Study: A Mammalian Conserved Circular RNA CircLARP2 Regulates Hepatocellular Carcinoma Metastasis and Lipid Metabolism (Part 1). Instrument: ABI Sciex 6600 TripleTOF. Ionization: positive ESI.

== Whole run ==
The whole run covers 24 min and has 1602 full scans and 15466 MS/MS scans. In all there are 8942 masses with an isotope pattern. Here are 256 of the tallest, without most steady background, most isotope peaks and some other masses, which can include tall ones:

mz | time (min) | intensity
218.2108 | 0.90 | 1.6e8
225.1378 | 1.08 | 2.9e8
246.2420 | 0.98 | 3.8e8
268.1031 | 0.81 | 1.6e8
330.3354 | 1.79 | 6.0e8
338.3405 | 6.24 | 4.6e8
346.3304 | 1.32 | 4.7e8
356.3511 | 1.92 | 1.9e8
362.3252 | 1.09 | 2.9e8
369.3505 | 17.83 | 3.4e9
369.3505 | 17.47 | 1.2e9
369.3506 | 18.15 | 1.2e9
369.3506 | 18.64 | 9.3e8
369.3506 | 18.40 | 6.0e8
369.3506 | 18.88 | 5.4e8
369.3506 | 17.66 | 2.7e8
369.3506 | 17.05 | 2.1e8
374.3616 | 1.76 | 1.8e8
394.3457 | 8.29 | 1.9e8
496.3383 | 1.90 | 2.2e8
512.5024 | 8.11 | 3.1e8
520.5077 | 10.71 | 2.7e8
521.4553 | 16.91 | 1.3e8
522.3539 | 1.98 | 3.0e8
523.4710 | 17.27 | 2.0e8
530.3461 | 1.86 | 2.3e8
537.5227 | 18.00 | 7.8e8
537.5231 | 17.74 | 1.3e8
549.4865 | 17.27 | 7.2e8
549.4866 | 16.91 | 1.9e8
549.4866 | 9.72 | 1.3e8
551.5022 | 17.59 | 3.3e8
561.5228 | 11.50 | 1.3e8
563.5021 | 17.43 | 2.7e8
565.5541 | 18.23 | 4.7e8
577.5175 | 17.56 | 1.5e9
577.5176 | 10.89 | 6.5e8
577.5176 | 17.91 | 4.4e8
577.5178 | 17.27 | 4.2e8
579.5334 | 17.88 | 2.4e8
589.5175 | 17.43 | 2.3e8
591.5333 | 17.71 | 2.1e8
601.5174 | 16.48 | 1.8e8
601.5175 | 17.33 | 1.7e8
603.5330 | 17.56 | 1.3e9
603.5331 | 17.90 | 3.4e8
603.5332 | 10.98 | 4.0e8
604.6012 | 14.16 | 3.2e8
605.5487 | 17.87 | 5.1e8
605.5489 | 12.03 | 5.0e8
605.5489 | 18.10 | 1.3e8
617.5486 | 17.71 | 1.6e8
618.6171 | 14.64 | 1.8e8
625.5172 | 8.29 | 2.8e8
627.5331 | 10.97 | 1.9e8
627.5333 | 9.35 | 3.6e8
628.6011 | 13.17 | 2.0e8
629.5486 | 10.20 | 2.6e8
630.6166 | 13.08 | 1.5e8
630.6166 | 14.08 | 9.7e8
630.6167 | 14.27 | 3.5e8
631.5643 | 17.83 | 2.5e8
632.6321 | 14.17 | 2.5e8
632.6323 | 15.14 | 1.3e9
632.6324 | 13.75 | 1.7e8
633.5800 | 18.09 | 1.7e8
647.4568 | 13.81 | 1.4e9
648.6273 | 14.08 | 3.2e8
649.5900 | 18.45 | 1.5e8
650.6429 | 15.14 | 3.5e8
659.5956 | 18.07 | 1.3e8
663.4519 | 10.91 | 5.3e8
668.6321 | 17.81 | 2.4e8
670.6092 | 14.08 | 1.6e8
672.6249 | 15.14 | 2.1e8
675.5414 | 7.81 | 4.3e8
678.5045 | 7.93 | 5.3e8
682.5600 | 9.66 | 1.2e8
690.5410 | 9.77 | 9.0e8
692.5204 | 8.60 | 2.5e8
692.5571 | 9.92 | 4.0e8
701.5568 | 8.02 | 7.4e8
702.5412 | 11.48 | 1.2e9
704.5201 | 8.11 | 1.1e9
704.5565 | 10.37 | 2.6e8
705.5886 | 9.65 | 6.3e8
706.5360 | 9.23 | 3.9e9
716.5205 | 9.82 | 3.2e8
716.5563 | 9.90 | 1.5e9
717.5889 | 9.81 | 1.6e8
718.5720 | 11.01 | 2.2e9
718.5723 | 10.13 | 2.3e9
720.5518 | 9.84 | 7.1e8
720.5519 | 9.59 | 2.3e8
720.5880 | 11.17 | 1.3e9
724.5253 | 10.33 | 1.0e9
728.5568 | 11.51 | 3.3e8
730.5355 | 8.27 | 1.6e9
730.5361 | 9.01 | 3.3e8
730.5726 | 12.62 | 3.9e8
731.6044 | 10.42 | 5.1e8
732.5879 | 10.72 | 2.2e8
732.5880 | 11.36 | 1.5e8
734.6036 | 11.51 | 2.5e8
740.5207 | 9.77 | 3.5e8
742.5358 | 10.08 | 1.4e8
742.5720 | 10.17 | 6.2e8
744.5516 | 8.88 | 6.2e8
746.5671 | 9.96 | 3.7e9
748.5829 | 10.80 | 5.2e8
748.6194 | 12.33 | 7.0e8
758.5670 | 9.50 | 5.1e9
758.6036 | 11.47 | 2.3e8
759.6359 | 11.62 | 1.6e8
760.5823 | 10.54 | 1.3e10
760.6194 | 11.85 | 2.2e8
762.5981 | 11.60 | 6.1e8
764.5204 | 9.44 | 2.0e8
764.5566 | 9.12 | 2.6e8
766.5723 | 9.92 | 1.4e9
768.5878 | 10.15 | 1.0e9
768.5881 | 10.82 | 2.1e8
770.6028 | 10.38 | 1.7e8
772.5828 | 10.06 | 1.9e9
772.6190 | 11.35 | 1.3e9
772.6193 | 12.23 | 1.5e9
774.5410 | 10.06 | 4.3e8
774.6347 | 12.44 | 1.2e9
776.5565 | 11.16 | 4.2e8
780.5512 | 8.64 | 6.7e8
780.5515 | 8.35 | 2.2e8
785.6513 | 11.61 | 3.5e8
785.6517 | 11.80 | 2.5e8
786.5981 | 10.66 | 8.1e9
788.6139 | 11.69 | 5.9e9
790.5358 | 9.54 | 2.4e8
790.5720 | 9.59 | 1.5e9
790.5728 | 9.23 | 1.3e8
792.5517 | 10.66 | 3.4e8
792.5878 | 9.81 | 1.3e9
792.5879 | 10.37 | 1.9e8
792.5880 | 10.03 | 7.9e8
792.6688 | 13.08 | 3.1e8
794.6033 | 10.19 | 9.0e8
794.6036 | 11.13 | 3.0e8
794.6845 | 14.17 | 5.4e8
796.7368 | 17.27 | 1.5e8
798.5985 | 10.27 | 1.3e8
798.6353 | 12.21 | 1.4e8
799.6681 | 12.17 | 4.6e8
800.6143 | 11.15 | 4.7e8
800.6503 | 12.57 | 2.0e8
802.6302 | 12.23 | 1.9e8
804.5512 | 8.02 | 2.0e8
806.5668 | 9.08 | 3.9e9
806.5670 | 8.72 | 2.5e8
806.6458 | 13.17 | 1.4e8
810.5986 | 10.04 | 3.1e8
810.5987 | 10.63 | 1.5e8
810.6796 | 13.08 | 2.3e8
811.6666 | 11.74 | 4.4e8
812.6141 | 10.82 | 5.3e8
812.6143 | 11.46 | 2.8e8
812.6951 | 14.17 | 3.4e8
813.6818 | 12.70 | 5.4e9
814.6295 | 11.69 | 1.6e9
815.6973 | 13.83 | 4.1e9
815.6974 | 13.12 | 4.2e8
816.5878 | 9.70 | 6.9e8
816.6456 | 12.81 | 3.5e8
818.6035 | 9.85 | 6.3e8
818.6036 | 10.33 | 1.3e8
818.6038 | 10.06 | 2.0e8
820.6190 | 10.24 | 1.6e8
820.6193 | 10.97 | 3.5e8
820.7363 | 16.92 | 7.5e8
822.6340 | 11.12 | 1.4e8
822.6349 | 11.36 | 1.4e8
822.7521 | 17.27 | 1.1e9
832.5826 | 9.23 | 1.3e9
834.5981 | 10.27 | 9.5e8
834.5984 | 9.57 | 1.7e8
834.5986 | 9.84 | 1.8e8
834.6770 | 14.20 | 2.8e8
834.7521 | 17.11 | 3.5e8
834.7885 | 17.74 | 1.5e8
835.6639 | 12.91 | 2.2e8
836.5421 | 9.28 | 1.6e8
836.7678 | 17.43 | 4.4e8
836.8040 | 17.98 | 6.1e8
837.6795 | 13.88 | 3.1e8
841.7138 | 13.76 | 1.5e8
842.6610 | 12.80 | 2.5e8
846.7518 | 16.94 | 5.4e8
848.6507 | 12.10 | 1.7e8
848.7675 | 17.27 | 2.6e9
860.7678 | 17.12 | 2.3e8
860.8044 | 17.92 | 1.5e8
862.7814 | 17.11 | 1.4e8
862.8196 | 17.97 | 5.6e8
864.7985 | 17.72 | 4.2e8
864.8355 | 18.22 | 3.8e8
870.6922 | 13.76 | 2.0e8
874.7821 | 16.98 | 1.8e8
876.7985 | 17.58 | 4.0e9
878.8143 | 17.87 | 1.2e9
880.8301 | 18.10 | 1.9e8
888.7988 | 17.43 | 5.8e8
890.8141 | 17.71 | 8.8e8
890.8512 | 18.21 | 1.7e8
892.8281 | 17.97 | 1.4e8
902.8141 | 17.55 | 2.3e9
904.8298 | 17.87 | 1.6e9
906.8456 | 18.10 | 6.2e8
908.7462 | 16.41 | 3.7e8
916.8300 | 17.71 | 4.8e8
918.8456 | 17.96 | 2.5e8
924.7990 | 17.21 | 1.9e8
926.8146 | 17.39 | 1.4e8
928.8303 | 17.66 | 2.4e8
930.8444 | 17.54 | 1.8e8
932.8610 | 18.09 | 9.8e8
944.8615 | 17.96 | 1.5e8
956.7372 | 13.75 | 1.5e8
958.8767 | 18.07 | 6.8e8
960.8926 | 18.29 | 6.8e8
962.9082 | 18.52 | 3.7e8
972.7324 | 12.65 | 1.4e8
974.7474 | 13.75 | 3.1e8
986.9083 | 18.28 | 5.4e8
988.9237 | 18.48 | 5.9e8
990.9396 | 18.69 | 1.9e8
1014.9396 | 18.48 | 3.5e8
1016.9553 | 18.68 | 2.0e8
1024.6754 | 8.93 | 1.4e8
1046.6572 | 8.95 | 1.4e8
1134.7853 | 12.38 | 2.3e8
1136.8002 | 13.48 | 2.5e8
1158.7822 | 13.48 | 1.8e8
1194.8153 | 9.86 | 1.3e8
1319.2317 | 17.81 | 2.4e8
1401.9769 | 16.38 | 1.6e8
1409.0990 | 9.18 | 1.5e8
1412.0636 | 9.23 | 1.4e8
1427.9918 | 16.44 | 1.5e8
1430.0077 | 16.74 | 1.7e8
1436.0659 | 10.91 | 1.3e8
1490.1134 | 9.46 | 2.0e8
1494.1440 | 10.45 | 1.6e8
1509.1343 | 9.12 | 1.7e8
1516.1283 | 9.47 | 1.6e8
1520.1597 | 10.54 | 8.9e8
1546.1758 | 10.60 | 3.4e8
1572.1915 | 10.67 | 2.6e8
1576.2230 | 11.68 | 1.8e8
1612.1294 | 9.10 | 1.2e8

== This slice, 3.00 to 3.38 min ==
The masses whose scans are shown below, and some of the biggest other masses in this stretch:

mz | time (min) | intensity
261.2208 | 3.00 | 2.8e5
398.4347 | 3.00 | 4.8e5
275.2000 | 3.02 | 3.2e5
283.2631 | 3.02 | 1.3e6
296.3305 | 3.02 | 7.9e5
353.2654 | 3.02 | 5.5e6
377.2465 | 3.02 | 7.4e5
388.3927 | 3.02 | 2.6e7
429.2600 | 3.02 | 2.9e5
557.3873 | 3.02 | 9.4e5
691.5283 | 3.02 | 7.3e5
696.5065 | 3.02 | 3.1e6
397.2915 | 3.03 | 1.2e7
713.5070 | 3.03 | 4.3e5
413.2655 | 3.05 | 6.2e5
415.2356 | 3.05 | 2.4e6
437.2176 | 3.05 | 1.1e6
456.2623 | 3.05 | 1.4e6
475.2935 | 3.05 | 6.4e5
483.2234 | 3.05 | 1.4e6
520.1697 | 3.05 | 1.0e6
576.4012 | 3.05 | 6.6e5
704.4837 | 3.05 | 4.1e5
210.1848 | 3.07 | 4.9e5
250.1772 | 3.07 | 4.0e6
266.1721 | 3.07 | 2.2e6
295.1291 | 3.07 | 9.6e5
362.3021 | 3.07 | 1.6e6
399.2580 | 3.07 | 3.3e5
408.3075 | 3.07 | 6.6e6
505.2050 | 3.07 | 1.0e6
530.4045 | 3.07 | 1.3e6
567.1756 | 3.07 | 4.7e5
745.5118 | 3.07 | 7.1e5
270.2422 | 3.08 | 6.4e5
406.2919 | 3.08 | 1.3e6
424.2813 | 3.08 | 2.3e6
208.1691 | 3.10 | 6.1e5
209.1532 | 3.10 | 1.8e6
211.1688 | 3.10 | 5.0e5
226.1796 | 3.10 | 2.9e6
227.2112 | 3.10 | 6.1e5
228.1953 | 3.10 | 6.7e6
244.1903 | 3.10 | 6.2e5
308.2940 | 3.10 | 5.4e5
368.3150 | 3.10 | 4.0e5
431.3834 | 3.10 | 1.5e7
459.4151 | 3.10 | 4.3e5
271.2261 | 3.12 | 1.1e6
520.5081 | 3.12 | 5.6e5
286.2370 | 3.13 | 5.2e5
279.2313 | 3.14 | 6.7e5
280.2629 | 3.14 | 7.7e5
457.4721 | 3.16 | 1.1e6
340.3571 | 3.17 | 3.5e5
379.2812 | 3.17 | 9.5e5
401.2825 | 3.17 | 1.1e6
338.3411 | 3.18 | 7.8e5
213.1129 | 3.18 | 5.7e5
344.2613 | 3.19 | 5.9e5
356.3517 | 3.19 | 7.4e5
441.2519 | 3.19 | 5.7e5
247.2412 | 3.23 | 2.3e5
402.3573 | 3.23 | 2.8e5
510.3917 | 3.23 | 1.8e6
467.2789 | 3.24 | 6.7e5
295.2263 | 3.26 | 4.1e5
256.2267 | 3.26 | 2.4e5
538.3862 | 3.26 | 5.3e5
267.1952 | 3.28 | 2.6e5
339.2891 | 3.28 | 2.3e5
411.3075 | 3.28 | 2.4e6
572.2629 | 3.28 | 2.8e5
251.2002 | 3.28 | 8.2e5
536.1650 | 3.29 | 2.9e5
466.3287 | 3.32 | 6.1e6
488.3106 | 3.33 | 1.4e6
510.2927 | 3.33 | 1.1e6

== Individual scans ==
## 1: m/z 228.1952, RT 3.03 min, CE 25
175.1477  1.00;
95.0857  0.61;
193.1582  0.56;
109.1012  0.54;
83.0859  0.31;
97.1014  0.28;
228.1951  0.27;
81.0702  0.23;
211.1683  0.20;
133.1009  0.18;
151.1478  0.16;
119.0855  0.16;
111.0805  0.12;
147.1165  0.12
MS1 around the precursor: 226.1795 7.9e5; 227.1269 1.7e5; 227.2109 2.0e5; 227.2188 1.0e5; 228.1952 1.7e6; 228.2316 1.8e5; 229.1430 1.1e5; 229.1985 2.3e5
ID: Composition C13H26NO2+; not identified further. Class: Fatty Acyls.
Annotated peaks: m/z 81.0702 C6H9+; m/z 83.0859 C6H11+; m/z 95.0857 C7H11+; m/z 97.1014 C7H13+; m/z 109.1012 C8H13+; m/z 111.0805 C7H11O+; m/z 119.0855 C9H11+; m/z 133.1009 C10H13+; m/z 147.1165 C11H15+; m/z 151.1478 C11H19+ loss of C2H7NO2; m/z 175.1477 C13H19+ loss of 2 H2O + NH3; m/z 193.1582 C13H21O+ loss of H2O + NH3; m/z 228.1951 precursor

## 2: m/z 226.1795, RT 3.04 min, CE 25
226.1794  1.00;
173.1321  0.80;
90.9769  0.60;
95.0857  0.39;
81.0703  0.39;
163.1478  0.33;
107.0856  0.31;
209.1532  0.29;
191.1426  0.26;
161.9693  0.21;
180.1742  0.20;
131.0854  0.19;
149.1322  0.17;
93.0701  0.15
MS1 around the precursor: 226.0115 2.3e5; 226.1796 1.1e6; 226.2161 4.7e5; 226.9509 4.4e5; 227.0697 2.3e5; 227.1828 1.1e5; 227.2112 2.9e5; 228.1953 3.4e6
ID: Composition C13H24NO2+; not identified further.
Annotated peaks: m/z 81.0703 C6H9+; m/z 93.0701 C7H9+; m/z 95.0857 C7H11+; m/z 107.0856 C8H11+; m/z 131.0854 C10H11+; m/z 149.1322 C11H17+ loss of C2H7NO2; m/z 163.1478 C12H19+ loss of CH5NO2; m/z 173.1321 C13H17+ loss of 2 H2O + NH3; m/z 180.1742 C12H22N+ loss of CH2O2; m/z 191.1426 C13H19O+ loss of H2O + NH3; m/z 209.1532 C13H21O2+ loss of NH3; m/z 226.1794 precursor

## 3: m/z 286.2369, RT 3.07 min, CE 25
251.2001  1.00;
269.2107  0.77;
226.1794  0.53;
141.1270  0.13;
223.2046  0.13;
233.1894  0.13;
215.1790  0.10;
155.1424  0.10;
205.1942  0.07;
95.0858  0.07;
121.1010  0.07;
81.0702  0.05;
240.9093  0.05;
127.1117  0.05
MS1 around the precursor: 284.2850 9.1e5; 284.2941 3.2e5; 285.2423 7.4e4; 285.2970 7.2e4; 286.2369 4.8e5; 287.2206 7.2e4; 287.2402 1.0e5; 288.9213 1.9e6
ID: Composition C16H32NO3+; not identified further.
Annotated peaks: m/z 81.0702 C6H9+; m/z 95.0858 C7H11+; m/z 121.1010 C9H13+; m/z 127.1117 C8H15O+; m/z 141.1270 C9H17O+; m/z 155.1424 C10H19O+; m/z 205.1942 C15H25+; m/z 215.1790 C16H23+; m/z 226.1794 C13H24NO2+ loss of C3H8O; m/z 233.1894 C16H25O+ loss of 2 H2O + NH3; m/z 251.2001 C16H27O2+ loss of H2O + NH3; m/z 269.2107 C16H29O3+ loss of NH3

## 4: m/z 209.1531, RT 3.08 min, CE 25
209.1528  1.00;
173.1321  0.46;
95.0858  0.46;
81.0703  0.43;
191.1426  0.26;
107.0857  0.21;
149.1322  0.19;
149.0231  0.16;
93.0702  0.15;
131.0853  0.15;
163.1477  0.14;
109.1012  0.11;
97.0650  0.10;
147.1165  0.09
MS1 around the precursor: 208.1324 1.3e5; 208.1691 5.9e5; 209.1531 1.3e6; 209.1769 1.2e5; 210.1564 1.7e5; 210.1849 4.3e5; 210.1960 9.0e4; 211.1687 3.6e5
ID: Comes out with scan 2, and together they fit one molecule, C13H23NO2, as [M+H]+ there and [M+H-NH3]+ here. That would make the ion C13H21O2+.
Annotated peaks: m/z 81.0703 C6H9+; m/z 93.0702 C7H9+; m/z 95.0858 C7H11+; m/z 97.0650 C6H9O+; m/z 107.0857 C8H11+; m/z 109.1012 C8H13+; m/z 131.0853 C10H11+; m/z 147.1165 C11H15+ loss of C2H6O2; m/z 149.1322 C11H17+ loss of C2H4O2; m/z 163.1477 C12H19+ loss of CH2O2; m/z 173.1321 C13H17+ loss of 2 H2O; m/z 191.1426 C13H19O+ loss of H2O; m/z 209.1528 precursor

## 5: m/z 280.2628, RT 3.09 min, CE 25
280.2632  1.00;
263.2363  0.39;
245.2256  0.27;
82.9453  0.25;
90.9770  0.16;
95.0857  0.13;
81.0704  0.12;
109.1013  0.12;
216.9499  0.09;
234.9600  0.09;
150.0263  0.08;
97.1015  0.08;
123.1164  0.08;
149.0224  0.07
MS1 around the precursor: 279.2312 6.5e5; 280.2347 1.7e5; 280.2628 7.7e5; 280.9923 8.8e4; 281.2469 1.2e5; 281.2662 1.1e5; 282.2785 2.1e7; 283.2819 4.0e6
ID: Composition C18H34NO+; not identified further. May be an in-source fragment.
Annotated peaks: m/z 81.0704 C6H9+; m/z 95.0857 C7H11+; m/z 97.1015 C7H13+; m/z 109.1013 C8H13+; m/z 123.1164 C9H15+; m/z 245.2256 C18H29+ loss of H2O + NH3; m/z 263.2363 C18H31O+ loss of NH3; m/z 280.2632 precursor

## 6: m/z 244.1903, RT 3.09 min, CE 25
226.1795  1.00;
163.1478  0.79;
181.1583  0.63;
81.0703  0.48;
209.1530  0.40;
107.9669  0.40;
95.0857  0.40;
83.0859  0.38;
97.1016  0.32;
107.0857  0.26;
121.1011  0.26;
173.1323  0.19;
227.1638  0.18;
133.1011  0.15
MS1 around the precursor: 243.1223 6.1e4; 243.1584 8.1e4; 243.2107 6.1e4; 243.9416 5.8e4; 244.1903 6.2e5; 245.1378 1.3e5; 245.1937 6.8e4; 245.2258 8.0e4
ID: Composition C13H26NO3+; not identified further. Class: Fatty Acyls.
Annotated peaks: m/z 81.0703 C6H9+; m/z 83.0859 C6H11+; m/z 95.0857 C7H11+; m/z 97.1016 C7H13+; m/z 107.0857 C8H11+; m/z 121.1011 C9H13+; m/z 133.1011 C10H13+; m/z 163.1478 C12H19+; m/z 173.1323 C13H17+; m/z 181.1583 C12H21O+ loss of CH5NO2; m/z 209.1530 C13H21O2+ loss of H2O + NH3; m/z 226.1795 C13H24NO2+ loss of H2O; m/z 227.1638 C13H23O3+ loss of NH3

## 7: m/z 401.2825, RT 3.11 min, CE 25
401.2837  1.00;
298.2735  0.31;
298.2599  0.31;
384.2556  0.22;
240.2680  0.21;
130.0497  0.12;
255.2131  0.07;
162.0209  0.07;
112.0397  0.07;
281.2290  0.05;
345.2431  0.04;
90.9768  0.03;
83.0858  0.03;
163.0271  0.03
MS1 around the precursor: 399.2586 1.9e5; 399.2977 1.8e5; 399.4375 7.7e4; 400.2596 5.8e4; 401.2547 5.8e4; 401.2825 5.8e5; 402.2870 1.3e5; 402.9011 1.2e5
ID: Likely formula C21H40N2O3S ([M+H]+, ion C21H41N2O3S+).
Annotated peaks: m/z 83.0858 C6H11+; m/z 112.0397 C5H6NO2+; m/z 130.0497 C5H8NO3+; m/z 240.2680 C16H34N+; m/z 281.2290 C18H33S+; m/z 298.2735 C18H36NO2+; m/z 384.2556 C21H38NO3S+ loss of NH3; m/z 401.2837 precursor
Candidates for C21H40N2O3S [M+H]+, with the chance of each: CCCCCCCCCCCCCCCC1NC(C(=O)NCC(=O)O)CS1 (in silico) 0.21; none of these 0.79

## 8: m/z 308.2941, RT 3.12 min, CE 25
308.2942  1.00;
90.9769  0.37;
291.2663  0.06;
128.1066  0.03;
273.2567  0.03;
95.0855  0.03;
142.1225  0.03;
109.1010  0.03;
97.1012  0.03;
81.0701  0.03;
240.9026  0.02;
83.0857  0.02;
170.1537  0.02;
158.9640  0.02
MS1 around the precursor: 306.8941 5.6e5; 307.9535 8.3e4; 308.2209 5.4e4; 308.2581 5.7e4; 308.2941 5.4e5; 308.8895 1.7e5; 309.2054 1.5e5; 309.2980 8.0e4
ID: Best ion formula, uncertain: C20H38NO+.

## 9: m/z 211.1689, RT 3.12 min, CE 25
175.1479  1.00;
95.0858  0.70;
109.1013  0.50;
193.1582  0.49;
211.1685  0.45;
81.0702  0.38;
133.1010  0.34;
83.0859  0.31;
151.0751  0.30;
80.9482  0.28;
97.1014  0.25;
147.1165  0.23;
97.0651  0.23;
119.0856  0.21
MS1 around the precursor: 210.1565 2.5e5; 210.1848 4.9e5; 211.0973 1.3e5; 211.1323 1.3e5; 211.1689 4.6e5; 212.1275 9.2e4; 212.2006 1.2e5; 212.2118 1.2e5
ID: Appears at about the same time as scan 1, and together they fit one molecule, C13H25NO2, as [M+H]+ there and [M+H-NH3]+ here. So this ion is probably C13H23O2+.
Annotated peaks: m/z 81.0702 C6H9+; m/z 83.0859 C6H11+; m/z 95.0858 C7H11+; m/z 97.0651 C6H9O+; m/z 97.1014 C7H13+; m/z 109.1013 C8H13+; m/z 133.1010 C10H13+; m/z 147.1165 C11H15+; m/z 175.1479 C13H19+ loss of 2 H2O; m/z 193.1582 C13H21O+ loss of H2O; m/z 211.1685 precursor

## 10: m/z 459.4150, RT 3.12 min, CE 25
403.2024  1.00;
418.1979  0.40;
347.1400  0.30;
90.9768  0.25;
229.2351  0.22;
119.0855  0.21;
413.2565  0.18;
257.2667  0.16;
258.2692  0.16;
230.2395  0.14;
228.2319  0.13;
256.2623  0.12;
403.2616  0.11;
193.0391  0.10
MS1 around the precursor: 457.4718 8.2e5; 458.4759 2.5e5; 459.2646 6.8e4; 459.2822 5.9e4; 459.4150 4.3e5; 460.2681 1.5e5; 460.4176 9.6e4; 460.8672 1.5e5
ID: Small ions: 119.0855 C9H11+. No confident formula. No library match.

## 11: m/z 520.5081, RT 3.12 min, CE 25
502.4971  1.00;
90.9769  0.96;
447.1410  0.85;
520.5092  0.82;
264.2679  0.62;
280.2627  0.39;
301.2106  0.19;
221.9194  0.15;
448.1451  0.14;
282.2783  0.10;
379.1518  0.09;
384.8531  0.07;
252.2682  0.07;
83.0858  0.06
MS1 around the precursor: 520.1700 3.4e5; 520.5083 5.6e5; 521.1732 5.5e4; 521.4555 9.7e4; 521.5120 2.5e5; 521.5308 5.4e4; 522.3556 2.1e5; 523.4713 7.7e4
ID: [M+H-H2O]+ of Cer 18:1;O2/16:0, C34H67NO3 (rule-based lipid annotation).
Annotated peaks: m/z 83.0858 C6H11+; m/z 252.2682 C17H34N+; m/z 264.2679 C18H34N+; m/z 280.2627 C18H34NO+; m/z 282.2783 C18H36NO+; m/z 502.4971 C34H64NO+ loss of H2O; m/z 520.5092 precursor

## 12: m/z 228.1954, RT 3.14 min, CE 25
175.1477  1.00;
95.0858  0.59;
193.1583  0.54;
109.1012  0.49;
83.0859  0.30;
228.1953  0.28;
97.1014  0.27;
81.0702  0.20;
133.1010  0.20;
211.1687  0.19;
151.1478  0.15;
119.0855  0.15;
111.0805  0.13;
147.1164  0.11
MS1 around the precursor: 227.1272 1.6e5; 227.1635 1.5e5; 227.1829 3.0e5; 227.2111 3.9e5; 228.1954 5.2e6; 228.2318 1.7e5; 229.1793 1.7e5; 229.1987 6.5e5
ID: Composition C13H26NO2+; not identified further. Class: Fatty Acyls.
Annotated peaks: m/z 81.0702 C6H9+; m/z 83.0859 C6H11+; m/z 95.0858 C7H11+; m/z 97.1014 C7H13+; m/z 109.1012 C8H13+; m/z 111.0805 C7H11O+; m/z 119.0855 C9H11+; m/z 133.1010 C10H13+; m/z 147.1164 C11H15+; m/z 151.1478 C11H19+ loss of C2H7NO2; m/z 175.1477 C13H19+ loss of 2 H2O + NH3; m/z 193.1583 C13H21O+ loss of H2O + NH3; m/z 211.1687 C13H23O2+ loss of NH3; m/z 228.1953 precursor

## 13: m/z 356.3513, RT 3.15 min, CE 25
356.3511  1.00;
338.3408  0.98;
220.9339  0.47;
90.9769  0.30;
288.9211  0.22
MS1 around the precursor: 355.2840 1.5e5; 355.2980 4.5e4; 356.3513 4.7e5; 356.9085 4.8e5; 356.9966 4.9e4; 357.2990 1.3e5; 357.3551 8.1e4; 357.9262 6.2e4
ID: Best ion formula, uncertain: C22H46NO2+.

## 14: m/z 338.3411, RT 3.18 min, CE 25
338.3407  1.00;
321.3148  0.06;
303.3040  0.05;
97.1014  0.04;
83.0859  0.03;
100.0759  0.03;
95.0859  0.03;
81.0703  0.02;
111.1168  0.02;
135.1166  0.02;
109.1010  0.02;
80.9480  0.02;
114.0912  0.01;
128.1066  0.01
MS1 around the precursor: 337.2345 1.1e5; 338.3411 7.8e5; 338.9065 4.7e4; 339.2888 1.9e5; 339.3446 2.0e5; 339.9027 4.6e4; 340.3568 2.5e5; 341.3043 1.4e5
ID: Likely formula C22H43NO ([M+H]+, ion C22H44NO+). Class: Fatty Acyls.
Annotated peaks: m/z 81.0703 C6H9+; m/z 83.0859 C6H11+; m/z 95.0859 C7H11+; m/z 97.1014 C7H13+; m/z 100.0759 C5H10NO+; m/z 109.1010 C8H13+; m/z 111.1168 C8H15+; m/z 114.0912 C6H12NO+; m/z 128.1066 C7H14NO+; m/z 135.1166 C10H15+; m/z 303.3040 C22H39+ loss of H2O + NH3; m/z 321.3148 C22H41O+ loss of NH3; m/z 338.3407 precursor

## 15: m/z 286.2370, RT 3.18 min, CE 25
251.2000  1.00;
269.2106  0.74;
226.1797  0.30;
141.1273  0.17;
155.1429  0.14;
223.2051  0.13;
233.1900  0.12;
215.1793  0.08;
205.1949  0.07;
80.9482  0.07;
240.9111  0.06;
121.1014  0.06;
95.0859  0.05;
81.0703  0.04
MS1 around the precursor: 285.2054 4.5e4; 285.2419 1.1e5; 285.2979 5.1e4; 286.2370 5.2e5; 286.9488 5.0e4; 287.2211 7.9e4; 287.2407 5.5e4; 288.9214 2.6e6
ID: Composition C16H32NO3+; not identified further.
Annotated peaks: m/z 81.0703 C6H9+; m/z 95.0859 C7H11+; m/z 121.1014 C9H13+; m/z 141.1273 C9H17O+; m/z 155.1429 C10H19O+; m/z 205.1949 C15H25+; m/z 215.1793 C16H23+; m/z 223.2051 C15H27O+ loss of CH5NO2; m/z 226.1797 C13H24NO2+ loss of C3H8O; m/z 233.1900 C16H25O+ loss of 2 H2O + NH3; m/z 251.2000 C16H27O2+ loss of H2O + NH3; m/z 269.2106 C16H29O3+ loss of NH3

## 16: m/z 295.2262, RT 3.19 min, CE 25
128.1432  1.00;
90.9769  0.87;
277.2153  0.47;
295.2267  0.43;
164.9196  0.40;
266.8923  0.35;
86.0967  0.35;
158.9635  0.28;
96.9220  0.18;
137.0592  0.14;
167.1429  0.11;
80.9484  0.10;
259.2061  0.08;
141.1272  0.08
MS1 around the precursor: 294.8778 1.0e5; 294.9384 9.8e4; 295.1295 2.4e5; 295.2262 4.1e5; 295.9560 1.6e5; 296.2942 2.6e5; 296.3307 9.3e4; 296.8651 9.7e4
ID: Small ions: 167.1429 C11H19O+, 141.1272 C9H17O+, 128.1432 C8H18N+, 86.0967 C5H12N+. No confident formula. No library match. The spectrum may be mixed.

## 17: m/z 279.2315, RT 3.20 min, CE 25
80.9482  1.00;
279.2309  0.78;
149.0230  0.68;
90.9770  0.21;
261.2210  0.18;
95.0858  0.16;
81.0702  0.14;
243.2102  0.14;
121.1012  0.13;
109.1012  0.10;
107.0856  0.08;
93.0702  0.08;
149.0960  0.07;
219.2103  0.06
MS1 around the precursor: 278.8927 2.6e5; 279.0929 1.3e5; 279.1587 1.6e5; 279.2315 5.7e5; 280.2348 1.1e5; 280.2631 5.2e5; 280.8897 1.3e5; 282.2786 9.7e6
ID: Composition C18H31O2+; not identified further. The spectrum may be mixed.

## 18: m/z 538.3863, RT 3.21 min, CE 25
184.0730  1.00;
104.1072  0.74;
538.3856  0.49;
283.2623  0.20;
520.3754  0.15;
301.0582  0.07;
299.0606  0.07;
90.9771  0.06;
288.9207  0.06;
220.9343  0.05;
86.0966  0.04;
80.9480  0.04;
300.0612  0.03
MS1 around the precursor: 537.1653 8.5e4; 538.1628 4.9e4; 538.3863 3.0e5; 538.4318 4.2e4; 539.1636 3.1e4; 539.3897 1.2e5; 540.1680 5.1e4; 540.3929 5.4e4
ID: [M+H]+ of LPC 19:0, C27H56NO7P (rule-based lipid annotation).
Annotated peaks: m/z 86.0966 C5H12N+; m/z 104.1072 C5H14NO+; m/z 184.0730 C5H15NO4P+; m/z 283.2623 C18H35O2+; m/z 520.3754 C27H55NO6P+ loss of H2O; m/z 538.3856 precursor

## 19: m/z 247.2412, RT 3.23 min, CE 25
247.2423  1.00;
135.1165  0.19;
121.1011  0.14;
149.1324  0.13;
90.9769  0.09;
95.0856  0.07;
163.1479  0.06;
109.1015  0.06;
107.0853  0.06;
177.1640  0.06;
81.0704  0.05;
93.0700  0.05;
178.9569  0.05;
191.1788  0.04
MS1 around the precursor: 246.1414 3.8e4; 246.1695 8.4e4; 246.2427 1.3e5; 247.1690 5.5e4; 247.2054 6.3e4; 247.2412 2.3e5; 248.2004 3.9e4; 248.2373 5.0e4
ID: Composition C18H31+; not identified further. May be an in-source fragment.
Annotated peaks: m/z 81.0704 C6H9+; m/z 93.0700 C7H9+; m/z 95.0856 C7H11+; m/z 107.0853 C8H11+; m/z 109.1015 C8H13+; m/z 121.1011 C9H13+; m/z 135.1165 C10H15+; m/z 149.1324 C11H17+ loss of C7H14; m/z 163.1479 C12H19+ loss of C6H12; m/z 177.1640 C13H21+ loss of C5H10; m/z 191.1788 C14H23+ loss of C4H8; m/z 247.2423 precursor

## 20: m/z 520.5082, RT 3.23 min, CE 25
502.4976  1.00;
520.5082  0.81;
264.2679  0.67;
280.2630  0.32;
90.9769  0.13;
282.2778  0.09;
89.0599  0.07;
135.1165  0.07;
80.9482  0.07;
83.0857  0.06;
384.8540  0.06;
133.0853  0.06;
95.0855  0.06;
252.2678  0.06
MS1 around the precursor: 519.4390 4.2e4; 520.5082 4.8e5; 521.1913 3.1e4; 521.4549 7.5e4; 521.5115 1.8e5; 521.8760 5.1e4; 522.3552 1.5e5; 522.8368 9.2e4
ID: Level 3: Cer 18:1;O2/16:0 | C34H67NO3 | [M+H-H2O]+.
Annotated peaks: m/z 83.0857 C6H11+; m/z 95.0855 C7H11+; m/z 135.1165 C10H15+; m/z 252.2678 C17H34N+; m/z 264.2679 C18H34N+; m/z 280.2630 C18H34NO+; m/z 502.4976 C34H64NO+ loss of H2O; m/z 520.5082 precursor

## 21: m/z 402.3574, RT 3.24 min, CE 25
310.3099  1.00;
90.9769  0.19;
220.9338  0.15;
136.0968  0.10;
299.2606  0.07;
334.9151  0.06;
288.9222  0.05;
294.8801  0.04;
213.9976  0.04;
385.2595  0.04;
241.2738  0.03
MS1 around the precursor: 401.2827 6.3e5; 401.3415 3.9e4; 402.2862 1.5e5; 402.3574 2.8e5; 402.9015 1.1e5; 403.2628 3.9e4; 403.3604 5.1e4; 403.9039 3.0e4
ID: Candidate ion formulas, none certain: C23H48NO4+, score 0.59. Under C23H48NO4+: peaks explained: 310.3099 C20H40NO+, 136.0968 C5H14NO3+. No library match.

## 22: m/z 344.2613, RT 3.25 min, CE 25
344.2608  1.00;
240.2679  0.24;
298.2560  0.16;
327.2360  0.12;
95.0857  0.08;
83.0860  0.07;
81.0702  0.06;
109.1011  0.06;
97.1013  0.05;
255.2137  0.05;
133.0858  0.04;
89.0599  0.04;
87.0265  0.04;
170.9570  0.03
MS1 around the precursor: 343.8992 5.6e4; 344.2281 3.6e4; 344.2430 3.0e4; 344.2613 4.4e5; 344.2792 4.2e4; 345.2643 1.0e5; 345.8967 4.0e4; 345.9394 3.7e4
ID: Likely formula C19H37NO2S ([M+H]+, ion C19H38NO2S+). Class: Carboxylic acids and derivatives.
Annotated peaks: m/z 81.0702 C6H9+; m/z 83.0860 C6H11+; m/z 87.0265 C4H7S+; m/z 95.0857 C7H11+; m/z 97.1013 C7H13+; m/z 109.1011 C8H13+; m/z 240.2679 C16H34N+; m/z 255.2137 C16H31S+ loss of C3H7NO2; m/z 298.2560 C18H36NS+ loss of CH2O2; m/z 327.2360 C19H35O2S+ loss of NH3; m/z 344.2608 precursor
Candidates for C19H37NO2S [M+H]+, with the chance of each: CCCCCCCCCCCCCCCC1NC(C(=O)O)CS1 (in silico) 0.22; none of these 0.78

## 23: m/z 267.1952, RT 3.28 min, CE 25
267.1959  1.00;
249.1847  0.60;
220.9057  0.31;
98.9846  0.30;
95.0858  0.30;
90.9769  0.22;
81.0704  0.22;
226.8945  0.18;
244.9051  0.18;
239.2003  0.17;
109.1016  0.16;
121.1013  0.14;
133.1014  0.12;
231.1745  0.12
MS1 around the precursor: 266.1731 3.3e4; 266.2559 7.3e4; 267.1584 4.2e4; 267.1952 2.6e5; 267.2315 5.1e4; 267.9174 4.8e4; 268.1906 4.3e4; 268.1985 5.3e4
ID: Composition C16H27O3+; not identified further.
Annotated peaks: m/z 81.0704 C6H9+; m/z 95.0858 C7H11+; m/z 109.1016 C8H13+; m/z 121.1013 C9H13+; m/z 133.1014 C10H13+; m/z 231.1745 C16H23O+ loss of 2 H2O; m/z 239.2003 C15H27O2+ loss of CO; m/z 249.1847 C16H25O2+ loss of H2O; m/z 267.1959 precursor

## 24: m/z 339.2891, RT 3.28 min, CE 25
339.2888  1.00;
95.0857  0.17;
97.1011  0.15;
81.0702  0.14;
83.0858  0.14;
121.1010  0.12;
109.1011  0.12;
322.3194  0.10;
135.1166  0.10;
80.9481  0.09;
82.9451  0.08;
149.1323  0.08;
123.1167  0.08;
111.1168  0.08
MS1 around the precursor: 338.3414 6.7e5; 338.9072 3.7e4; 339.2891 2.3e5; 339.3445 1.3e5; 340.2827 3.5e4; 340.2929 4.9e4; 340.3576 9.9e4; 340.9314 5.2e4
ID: Composition C21H39O3+; not identified further. Class: Glycerolipids.
Annotated peaks: m/z 81.0702 C6H9+; m/z 83.0858 C6H11+; m/z 95.0857 C7H11+; m/z 97.1011 C7H13+; m/z 109.1011 C8H13+; m/z 111.1168 C8H15+; m/z 121.1010 C9H13+; m/z 123.1167 C9H15+; m/z 135.1166 C10H15+; m/z 149.1323 C11H17+; m/z 339.2888 precursor

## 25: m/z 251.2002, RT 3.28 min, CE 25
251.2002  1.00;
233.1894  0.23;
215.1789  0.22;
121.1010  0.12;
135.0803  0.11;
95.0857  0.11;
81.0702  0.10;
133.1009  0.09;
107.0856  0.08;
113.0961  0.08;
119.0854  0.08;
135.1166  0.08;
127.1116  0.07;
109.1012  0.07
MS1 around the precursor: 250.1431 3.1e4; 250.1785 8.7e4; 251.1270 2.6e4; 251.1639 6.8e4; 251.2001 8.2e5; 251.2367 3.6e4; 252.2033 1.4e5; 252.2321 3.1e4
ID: Composition C16H27O2+; not identified further.
Annotated peaks: m/z 81.0702 C6H9+; m/z 95.0857 C7H11+; m/z 107.0856 C8H11+; m/z 109.1012 C8H13+; m/z 113.0961 C7H13O+; m/z 119.0854 C9H11+; m/z 121.1010 C9H13+; m/z 127.1116 C8H15O+; m/z 133.1009 C10H13+; m/z 135.0803 C9H11O+; m/z 135.1166 C10H15+; m/z 215.1789 C16H23+ loss of 2 H2O; m/z 233.1894 C16H25O+ loss of H2O; m/z 251.2002 precursor

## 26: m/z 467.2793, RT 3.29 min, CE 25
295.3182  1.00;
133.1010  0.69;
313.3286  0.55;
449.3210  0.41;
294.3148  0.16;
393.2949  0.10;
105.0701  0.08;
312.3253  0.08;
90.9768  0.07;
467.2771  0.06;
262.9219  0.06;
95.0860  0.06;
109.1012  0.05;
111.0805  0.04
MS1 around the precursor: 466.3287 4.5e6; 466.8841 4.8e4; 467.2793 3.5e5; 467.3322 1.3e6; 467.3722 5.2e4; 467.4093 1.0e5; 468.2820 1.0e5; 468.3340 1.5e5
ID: Small ions: 133.1010 C10H13+, 109.1012 C8H13+, 105.0701 C8H9+, 95.0860 C7H11+. No confident formula. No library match. The spectrum may be mixed.

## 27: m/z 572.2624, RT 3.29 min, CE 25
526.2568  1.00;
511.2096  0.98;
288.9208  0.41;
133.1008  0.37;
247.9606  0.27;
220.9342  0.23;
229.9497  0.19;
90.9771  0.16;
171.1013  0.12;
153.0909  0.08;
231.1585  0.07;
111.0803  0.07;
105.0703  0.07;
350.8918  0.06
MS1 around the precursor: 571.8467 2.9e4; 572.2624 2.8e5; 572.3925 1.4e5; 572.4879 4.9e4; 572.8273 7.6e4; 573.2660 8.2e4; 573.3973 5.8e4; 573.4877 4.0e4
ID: Small ions: 171.1013 C9H15O3+, 133.1008 C10H13+, 111.0803 C7H11O+, 105.0703 C8H9+. No confident formula. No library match.

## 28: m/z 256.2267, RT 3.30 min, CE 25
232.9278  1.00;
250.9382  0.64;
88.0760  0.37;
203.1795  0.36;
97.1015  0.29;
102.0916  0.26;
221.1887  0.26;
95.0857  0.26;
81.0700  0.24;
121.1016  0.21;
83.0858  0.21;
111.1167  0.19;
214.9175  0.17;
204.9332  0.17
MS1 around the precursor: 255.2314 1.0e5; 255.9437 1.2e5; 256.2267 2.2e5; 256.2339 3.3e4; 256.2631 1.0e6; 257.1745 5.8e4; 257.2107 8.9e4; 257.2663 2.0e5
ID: Composition C15H30NO2+; not identified further. The spectrum may be mixed.
Annotated peaks: m/z 81.0700 C6H9+; m/z 83.0858 C6H11+; m/z 95.0857 C7H11+; m/z 97.1015 C7H13+; m/z 111.1167 C8H15+; m/z 121.1016 C9H13+; m/z 203.1795 C15H23+ loss of 2 H2O + NH3

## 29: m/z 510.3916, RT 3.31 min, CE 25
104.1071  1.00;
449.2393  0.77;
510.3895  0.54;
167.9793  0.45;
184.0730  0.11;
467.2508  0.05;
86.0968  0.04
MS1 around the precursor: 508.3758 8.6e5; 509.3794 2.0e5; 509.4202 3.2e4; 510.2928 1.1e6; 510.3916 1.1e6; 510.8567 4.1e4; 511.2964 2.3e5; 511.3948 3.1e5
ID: A weak lead: LPC O-18:0, C26H56NO6P, [M+H]+. The spectrum may be mixed.

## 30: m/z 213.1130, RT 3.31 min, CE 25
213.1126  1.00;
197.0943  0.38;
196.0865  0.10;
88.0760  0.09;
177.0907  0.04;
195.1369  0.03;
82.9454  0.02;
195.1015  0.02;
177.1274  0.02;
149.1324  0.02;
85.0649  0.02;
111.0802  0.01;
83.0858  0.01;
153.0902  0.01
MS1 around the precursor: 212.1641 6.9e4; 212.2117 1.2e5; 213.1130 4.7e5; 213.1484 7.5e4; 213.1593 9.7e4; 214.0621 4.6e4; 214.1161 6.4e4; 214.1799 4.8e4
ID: Likely formula C12H12N4 ([M+H]+, ion C12H13N4+).
Annotated peaks: m/z 196.0865 C12H10N3+ loss of NH3; m/z 197.0943 C12H11N3+•; m/z 213.1126 precursor
Candidates for C12H12N4 [M+H]+, with the chance of each: carbazole-3,6,9-triamine, Nc1ccc2c(c1)c1cc(N)ccc1n2N 0.13; carbazole-2,7,9-triamine, Nc1ccc2c3ccc(N)cc3n(N)c2c1 0.10; 5,10-dihydrophenazine-2,8-diamine, Nc1ccc2c(c1)Nc1cc(N)ccc1N2 0.05; biphenylene-2,3,6,7-tetramine, Nc1cc2c(cc1N)-c1cc(N)c(N)cc1-2 0.05; none of these 0.67

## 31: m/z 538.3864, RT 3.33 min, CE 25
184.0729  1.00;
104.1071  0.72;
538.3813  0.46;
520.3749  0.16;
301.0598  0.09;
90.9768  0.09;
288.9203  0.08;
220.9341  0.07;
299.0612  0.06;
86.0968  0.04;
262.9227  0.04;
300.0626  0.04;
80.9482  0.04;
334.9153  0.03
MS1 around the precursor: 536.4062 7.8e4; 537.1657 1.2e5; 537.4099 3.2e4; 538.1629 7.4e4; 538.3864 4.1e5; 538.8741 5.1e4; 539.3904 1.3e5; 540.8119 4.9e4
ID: lysophosphatidylcholine; LPC 19:0; C27H56NO7P; [M+H]+.
Annotated peaks: m/z 86.0968 C5H12N+; m/z 104.1071 C5H14NO+; m/z 184.0729 C5H15NO4P+; m/z 520.3749 C27H55NO6P+ loss of H2O; m/z 538.3813 precursor

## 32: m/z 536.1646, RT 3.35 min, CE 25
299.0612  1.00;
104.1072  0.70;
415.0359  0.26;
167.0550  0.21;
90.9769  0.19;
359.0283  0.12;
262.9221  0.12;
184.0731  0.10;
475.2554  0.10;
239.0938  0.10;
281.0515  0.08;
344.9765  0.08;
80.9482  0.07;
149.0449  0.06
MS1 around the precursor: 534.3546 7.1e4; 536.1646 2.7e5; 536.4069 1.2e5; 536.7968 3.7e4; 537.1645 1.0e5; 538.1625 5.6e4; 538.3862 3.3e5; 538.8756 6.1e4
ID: Reads as siloxane background ion.

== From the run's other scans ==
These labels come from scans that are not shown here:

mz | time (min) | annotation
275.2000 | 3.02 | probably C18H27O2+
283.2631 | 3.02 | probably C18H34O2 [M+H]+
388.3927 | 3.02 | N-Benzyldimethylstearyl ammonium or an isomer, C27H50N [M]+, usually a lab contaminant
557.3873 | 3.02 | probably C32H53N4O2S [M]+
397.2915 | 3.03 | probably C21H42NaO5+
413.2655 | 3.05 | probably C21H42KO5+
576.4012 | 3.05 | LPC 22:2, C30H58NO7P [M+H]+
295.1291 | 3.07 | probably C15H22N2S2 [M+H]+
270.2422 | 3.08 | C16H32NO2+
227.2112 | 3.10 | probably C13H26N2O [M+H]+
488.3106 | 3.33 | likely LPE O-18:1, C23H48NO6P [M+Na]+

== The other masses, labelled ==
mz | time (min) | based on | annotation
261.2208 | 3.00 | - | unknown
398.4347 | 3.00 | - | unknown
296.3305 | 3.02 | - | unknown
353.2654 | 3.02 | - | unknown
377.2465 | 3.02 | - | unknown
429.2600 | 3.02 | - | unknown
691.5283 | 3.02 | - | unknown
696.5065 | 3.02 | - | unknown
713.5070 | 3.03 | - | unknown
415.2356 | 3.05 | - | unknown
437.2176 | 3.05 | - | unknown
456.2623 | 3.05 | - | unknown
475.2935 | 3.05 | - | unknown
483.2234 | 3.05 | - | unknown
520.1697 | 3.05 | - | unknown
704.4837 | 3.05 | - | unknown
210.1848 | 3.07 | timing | probably [M+H-NH3]+ of the molecule that gives 227.2112 (C13H26N2O)
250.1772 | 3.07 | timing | probably [M+Na]+ of the molecule that gives 228.1953 (C13H25NO2)
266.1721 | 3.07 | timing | probably [M+Na]+ of the molecule that gives 244.1903 (C13H25NO3)
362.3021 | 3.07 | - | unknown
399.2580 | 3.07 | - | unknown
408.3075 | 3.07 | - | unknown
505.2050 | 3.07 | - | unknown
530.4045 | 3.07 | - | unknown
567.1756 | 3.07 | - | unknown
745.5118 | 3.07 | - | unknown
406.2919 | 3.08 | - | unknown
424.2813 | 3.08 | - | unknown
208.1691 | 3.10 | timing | probably [M+H-2H2O]+ of the molecule that gives 244.1903 (C13H25NO3)
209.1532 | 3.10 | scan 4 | C13H21O2+
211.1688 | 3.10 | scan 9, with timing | probably [M+H-NH3]+ of the molecule that gives 228.1953 (C13H25NO2)
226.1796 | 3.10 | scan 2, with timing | probably [M+H-H2O]+ of the molecule that gives 244.1903 (C13H25NO3)
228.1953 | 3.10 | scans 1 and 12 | C13H26NO2+, which with 250.1772 and 211.1688 fits [M+H]+ of C13H25NO2
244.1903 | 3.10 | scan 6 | C13H26NO3+, which with 266.1721, 226.1796 and 208.1691 fits [M+H]+ of C13H25NO3
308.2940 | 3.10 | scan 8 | tentatively C20H38NO+
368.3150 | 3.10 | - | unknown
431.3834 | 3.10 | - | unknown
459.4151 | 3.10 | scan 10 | unknown
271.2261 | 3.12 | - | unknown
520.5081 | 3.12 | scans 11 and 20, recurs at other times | Cer 18:1;O2/16:0, C34H67NO3 [M+H-H2O]+ (perhaps background, or a peak's tail)
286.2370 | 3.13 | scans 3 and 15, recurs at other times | C16H32NO3+ (perhaps background, or a peak's tail)
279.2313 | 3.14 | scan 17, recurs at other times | probably C18H31O2+ (the spectrum may be mixed) (perhaps background, or a peak's tail)
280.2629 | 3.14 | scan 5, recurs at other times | C18H34NO+ (perhaps background, or a peak's tail)
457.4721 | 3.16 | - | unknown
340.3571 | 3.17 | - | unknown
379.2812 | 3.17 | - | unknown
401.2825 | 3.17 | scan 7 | probably C21H40N2O3S [M+H]+
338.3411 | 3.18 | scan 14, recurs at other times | probably C22H43NO [M+H]+ (perhaps background, or a peak's tail)
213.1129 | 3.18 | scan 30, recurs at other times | probably C12H12N4 [M+H]+ (perhaps background, or a peak's tail)
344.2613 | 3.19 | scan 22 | probably C19H37NO2S [M+H]+
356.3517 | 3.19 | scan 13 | tentatively C22H46NO2+
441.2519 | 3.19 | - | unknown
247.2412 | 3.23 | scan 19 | C18H31+
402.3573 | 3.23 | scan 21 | unknown
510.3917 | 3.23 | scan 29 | tentatively LPC O-18:0, C26H56NO6P [M+H]+ (the spectrum may be mixed)
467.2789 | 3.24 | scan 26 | unknown
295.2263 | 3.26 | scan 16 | unknown
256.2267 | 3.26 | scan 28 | C15H30NO2+ (the spectrum may be mixed)
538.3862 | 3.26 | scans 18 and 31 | LPC 19:0, C27H56NO7P [M+H]+
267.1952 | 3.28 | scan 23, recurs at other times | C16H27O3+ (perhaps background, or a peak's tail)
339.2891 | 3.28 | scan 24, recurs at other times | C21H39O3+ (perhaps background, or a peak's tail)
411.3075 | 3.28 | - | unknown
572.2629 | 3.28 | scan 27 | unknown
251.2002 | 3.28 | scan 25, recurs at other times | C16H27O2+ (perhaps background, or a peak's tail)
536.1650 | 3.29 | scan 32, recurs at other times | probably a siloxane background ion (perhaps background, or a peak's tail)
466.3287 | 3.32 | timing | probably [M+H]+ of the molecule that gives 488.3106 (likely LPE O-18:1)
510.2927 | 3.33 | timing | probably [M+2Na-H]+ of the molecule that gives 488.3106 (likely LPE O-18:1)

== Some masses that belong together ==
- At 3.10 min, 2 masses probably come from one molecule, C13H26N2O: 227.2112 [M+H]+ and 210.1848 [M+H-NH3]+.
- At 3.10 min, 3 masses probably come from one molecule, C13H25NO2: 228.1953 [M+H]+, 250.1772 [M+Na]+ and 211.1688 [M+H-NH3]+.
- At 3.10 min, 4 masses probably come from one molecule, C13H25NO3: 244.1903 [M+H]+, 266.1721 [M+Na]+, 226.1796 [M+H-H2O]+ and 208.1691 [M+H-2H2O]+.
- At 3.33 min, 3 masses probably come from one molecule, likely LPE O-18:1 (C23H48NO6P): 488.3106 [M+Na]+, 466.3287 [M+H]+ and 510.2927 [M+2Na-H]+.